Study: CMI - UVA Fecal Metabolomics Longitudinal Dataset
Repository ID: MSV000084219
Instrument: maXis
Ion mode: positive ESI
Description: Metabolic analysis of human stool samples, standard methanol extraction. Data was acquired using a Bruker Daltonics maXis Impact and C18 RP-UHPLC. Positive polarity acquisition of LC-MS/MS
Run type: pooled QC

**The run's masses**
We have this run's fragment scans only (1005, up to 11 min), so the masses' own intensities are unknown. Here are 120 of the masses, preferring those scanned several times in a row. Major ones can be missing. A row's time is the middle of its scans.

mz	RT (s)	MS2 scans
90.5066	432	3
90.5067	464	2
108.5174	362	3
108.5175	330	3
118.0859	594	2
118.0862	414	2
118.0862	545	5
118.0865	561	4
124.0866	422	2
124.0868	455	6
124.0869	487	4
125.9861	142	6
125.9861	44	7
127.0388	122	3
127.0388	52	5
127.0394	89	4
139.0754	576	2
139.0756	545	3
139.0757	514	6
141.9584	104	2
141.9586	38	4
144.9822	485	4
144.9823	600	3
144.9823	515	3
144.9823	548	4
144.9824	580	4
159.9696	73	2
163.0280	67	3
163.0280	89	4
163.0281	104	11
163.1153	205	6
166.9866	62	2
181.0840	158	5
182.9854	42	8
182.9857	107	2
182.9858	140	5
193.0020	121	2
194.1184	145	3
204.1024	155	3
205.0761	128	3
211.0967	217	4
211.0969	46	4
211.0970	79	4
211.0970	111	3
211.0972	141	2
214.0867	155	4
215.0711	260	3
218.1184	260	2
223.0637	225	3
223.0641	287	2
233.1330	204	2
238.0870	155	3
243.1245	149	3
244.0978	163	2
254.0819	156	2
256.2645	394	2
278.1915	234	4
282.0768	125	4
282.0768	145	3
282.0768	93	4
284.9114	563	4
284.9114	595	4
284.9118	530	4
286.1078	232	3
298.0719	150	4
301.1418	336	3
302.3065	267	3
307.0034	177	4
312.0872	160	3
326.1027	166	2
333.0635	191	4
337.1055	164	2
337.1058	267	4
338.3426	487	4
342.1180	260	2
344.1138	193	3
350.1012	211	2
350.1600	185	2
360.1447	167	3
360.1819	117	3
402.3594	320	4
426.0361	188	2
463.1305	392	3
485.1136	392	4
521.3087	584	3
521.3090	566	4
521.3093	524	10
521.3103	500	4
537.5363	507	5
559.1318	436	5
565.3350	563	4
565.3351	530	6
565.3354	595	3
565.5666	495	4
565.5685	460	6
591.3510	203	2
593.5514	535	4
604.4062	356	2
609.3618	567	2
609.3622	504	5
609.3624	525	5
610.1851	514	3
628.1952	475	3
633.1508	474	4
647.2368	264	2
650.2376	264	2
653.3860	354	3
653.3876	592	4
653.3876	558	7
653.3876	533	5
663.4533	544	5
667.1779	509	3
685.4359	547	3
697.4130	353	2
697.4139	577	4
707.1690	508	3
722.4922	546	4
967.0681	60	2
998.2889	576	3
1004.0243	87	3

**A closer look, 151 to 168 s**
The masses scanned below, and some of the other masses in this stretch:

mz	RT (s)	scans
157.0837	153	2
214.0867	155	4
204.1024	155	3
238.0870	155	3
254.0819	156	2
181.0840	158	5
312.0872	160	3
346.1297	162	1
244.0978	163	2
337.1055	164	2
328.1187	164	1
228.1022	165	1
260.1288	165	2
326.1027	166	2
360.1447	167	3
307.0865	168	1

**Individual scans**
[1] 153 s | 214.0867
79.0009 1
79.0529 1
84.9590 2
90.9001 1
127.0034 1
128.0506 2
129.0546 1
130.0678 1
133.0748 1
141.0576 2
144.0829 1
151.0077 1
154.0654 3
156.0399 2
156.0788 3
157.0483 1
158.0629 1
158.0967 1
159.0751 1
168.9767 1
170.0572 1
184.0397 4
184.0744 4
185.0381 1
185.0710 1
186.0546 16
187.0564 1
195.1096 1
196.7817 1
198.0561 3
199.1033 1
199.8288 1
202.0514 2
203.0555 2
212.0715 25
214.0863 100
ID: Tentative composition C13H12NO2+. This spectrum alone may not be enough to confirm it.

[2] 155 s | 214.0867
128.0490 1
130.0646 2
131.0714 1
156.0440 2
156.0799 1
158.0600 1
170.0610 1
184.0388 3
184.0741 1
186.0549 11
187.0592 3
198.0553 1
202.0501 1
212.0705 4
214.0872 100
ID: The ion is C13H12NO2+. Confidence 1.00.
Peaks: 128.0490 C9H6N+ loss of C4H6O2 | 130.0646 C9H8N+ loss of C4H4O2 | 156.0440 C10H6NO+ loss of C3H6O | 156.0799 C11H10N+ loss of C2H2O2 | 158.0600 C10H8NO+ loss of C3H4O | 170.0610 C11H8NO+ loss of C2H4O | 184.0388 C11H6NO2+ loss of C2H6 | 186.0549 C11H8NO2+ loss of C2H4 | 198.0553 C12H8NO2+ loss of CH4 | 214.0872 precursor

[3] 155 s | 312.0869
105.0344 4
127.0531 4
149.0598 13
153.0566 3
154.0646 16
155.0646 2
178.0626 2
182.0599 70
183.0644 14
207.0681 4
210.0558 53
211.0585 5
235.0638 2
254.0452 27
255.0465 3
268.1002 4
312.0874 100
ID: Formula only (level 4): C17H13NO5, [M+H]+.
Peaks: 105.0344 C7H5O+ | 149.0598 C9H9O2+ | 154.0646 C11H8N+ | 182.0599 C12H8NO+ | 210.0558 C13H8NO2+ | 254.0452 C14H8NO4+ loss of C3H6O | 312.0874 precursor

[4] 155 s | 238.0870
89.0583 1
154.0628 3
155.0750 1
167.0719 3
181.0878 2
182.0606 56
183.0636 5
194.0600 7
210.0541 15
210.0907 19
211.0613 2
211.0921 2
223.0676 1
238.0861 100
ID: The ion is C15H12NO2+. Confidence 0.99.
Peaks: 182.0606 C12H8NO+ loss of C3H4O | 194.0600 C13H8NO+ loss of C2H4O | 210.0541 C13H8NO2+ loss of C2H4 | 210.0907 C14H12NO+ loss of CO | 238.0861 precursor

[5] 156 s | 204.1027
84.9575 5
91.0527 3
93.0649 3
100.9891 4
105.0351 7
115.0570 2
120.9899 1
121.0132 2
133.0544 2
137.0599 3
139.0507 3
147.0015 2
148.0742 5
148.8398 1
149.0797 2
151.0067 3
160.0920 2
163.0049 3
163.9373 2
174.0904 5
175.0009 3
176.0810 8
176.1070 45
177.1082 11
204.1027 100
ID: Tentative composition C12H14NO2+. Confidence 0.68.
Peaks: 137.0599 C8H9O2+ loss of C4H5N | 174.0904 C11H12NO+ loss of CH2O | 176.1070 C11H14NO+ loss of CO | 204.1027 precursor

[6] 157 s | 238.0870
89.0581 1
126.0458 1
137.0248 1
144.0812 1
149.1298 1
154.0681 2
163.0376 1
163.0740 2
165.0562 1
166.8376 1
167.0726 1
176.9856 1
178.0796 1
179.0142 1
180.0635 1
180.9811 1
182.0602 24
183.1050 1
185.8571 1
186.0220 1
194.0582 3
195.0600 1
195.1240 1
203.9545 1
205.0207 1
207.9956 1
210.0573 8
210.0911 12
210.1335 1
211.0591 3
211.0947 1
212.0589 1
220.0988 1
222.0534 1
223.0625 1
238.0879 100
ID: C15H12NO2+; most likely C15H11NO2 as [M+H]+. No structure assigned. This scan alone may not settle the call. Confidence 0.76.
Peaks: 182.0602 C12H8NO+ loss of C3H4O | 210.0911 C14H12NO+ loss of CO | 238.0879 precursor

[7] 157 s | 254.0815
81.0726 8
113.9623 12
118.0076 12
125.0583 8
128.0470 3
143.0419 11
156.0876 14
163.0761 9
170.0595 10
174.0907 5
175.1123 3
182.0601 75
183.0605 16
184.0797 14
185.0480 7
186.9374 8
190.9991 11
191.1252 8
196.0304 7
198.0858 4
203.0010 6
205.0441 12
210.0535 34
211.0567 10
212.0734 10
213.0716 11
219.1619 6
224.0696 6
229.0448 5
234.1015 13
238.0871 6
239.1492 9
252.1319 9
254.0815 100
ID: C15H12NO3+; most likely C15H11NO3 as [M+H]+. No structure assigned.

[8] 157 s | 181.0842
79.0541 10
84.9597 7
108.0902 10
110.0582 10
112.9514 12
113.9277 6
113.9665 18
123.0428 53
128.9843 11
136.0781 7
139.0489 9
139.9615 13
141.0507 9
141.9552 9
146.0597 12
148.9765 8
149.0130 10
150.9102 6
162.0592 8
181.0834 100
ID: Tentative composition C8H14NaO3+. This ion alone may not settle the call.

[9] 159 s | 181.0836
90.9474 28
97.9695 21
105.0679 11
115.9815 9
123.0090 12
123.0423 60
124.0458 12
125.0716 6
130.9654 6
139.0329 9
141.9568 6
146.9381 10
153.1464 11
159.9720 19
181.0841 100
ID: Tentative composition C8H14NaO3+. This ion alone may not settle the call.

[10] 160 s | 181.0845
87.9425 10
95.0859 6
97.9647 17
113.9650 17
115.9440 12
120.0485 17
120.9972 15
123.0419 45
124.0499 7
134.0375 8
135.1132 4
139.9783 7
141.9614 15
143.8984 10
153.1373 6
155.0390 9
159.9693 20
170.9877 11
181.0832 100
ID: Tentative composition C8H14NaO3+. This ion alone may not settle the call.

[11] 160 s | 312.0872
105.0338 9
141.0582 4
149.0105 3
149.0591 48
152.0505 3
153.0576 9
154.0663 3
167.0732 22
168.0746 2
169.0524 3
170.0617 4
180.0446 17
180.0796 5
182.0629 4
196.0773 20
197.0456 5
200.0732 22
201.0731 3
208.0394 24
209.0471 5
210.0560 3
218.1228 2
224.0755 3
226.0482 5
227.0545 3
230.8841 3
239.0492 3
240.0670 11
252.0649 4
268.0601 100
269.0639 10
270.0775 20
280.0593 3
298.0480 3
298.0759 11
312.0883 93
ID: Tentative composition C17H14NO5+. Confidence 0.51.
Peaks: 105.0338 C7H5O+ | 149.0591 C9H9O2+ | 167.0732 C12H9N+• | 197.0456 C9H9O5+ | 240.0670 C14H10NO3+ loss of C3H4O2 | 252.0649 C15H10NO3+ loss of C2H4O2 | 268.0601 C15H10NO4+ loss of C2H4O | 270.0775 C15H12NO4+ loss of C2H2O | 312.0883 precursor

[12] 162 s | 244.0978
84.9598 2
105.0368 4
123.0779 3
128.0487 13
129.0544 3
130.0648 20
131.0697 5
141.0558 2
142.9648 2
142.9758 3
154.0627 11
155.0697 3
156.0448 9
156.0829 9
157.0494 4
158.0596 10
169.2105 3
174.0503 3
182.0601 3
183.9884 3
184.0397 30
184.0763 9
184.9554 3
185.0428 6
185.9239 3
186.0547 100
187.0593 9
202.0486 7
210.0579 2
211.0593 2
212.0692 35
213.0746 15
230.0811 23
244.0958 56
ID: The ion is C14H14NO3+. Confidence 1.00.
Peaks: 128.0487 C9H6N+ | 130.0648 C9H8N+ | 154.0627 C8H10O3+• | 156.0448 C10H6NO+ loss of C4H8O2 | 158.0596 C10H8NO+ loss of C4H6O2 | 184.0397 C11H6NO2+ loss of C3H8O | 184.0763 C12H10NO+ loss of C2H4O2 | 186.0547 C11H8NO2+ loss of C3H6O | 202.0486 C11H8NO3+ loss of C3H6 | 230.0811 C13H12NO3+ loss of CH2 | 244.0958 precursor

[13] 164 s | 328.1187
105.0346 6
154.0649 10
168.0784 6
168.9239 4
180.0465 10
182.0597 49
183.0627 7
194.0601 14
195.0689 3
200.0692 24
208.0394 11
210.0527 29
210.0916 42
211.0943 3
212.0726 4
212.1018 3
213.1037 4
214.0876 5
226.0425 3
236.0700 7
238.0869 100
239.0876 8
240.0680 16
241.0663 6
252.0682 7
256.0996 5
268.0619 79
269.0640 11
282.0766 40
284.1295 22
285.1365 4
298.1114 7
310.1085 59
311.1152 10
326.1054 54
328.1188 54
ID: C18H18NO5+; most likely C18H17NO5 as [M+H]+. No structure assigned. Confidence 0.73.
Peaks: 154.0649 C11H8N+ | 182.0597 C12H8NO+ | 194.0601 C13H8NO+ | 200.0692 C9H12O5+• | 210.0527 C10H10O5+• | 210.0916 C14H12NO+ | 214.0876 C13H12NO2+ | 236.0700 C15H10NO2+ loss of C3H8O3 | 238.0869 C15H12NO2+ loss of C3H6O3 | 268.0619 C15H10NO4+ loss of C3H8O | 282.0766 C16H12NO4+ loss of C2H6O | 284.1295 C17H18NO3+ loss of CO2 | 310.1085 C18H16NO4+ loss of H2O | 328.1188 precursor

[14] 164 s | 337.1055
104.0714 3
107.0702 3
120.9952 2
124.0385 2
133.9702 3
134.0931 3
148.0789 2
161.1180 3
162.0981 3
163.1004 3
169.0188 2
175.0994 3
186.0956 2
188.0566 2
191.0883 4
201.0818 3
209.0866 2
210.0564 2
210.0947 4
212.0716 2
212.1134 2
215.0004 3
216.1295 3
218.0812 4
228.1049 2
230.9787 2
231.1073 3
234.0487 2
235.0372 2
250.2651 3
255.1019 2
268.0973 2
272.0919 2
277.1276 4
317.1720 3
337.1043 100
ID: Tentative composition C18H18NaO5+. This ion alone may not settle the call.

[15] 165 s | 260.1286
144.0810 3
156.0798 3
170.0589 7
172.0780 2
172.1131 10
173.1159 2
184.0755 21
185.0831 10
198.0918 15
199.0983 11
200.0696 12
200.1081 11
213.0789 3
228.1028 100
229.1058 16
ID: C15H18NO3+; most likely C15H17NO3 as [M+H]+. No structure assigned. Confidence 0.91.
Peaks: 172.1131 C12H14N+ loss of C3H4O3 | 184.0755 C12H10NO+ loss of C3H8O2 | 198.0918 C13H12NO+ loss of C2H6O2 | 199.0983 C13H13NO+• | 200.0696 C12H10NO2+ loss of C3H8O | 200.1081 C13H14NO+ loss of C2H4O2 | 228.1028 C14H14NO2+ loss of CH4O

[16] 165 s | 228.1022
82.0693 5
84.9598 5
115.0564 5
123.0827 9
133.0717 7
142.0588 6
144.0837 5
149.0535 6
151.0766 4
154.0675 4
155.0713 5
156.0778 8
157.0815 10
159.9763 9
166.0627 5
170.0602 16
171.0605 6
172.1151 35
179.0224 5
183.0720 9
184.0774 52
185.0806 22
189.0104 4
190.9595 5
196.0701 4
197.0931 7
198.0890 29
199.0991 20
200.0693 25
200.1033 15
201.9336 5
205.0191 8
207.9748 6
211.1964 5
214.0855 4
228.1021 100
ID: The ion is C14H14NO2+.

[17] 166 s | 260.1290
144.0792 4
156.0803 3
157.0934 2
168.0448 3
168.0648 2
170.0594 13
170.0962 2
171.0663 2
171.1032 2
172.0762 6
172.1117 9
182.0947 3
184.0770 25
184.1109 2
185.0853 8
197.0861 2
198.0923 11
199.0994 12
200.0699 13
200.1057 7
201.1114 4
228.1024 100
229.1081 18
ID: C15H18NO3+; most likely C15H17NO3 as [M+H]+. No structure assigned. Confidence 0.89.
Peaks: 170.0594 C11H8NO+ loss of C4H10O2 | 172.0762 C11H10NO+ loss of C4H8O2 | 172.1117 C12H14N+ loss of C3H4O3 | 198.0923 C13H12NO+ loss of C2H6O2 | 199.0994 C13H13NO+• | 200.0699 C12H10NO2+ loss of C3H8O | 200.1057 C13H14NO+ loss of C2H4O2 | 228.1024 C14H14NO2+ loss of CH4O

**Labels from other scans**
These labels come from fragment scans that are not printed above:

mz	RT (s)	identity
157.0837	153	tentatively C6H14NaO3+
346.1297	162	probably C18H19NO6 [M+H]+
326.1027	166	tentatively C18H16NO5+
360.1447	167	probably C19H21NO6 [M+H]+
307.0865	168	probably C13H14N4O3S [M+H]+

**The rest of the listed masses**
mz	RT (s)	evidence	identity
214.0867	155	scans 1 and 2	tentatively C13H12NO2+
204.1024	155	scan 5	tentatively C12H14NO2+
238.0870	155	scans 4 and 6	probably C15H11NO2 [M+H]+
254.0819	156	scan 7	probably C15H11NO3 [M+H]+
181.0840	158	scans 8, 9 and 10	tentatively C8H14NaO3+
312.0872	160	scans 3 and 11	probably C17H13NO5 [M+H]+
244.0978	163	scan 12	C14H14NO3+
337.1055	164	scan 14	tentatively C18H18NaO5+
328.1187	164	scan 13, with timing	probably [M+H-H2O]+ of the molecule that gives 346.1297 (C18H19NO6)
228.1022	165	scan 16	probably C14H14NO2+
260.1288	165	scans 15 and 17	probably C15H17NO3 [M+H]+

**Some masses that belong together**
- At 162 s, 2 masses probably come from one molecule, C18H19NO6: 346.1297 [M+H]+ and 328.1187 [M+H-H2O]+.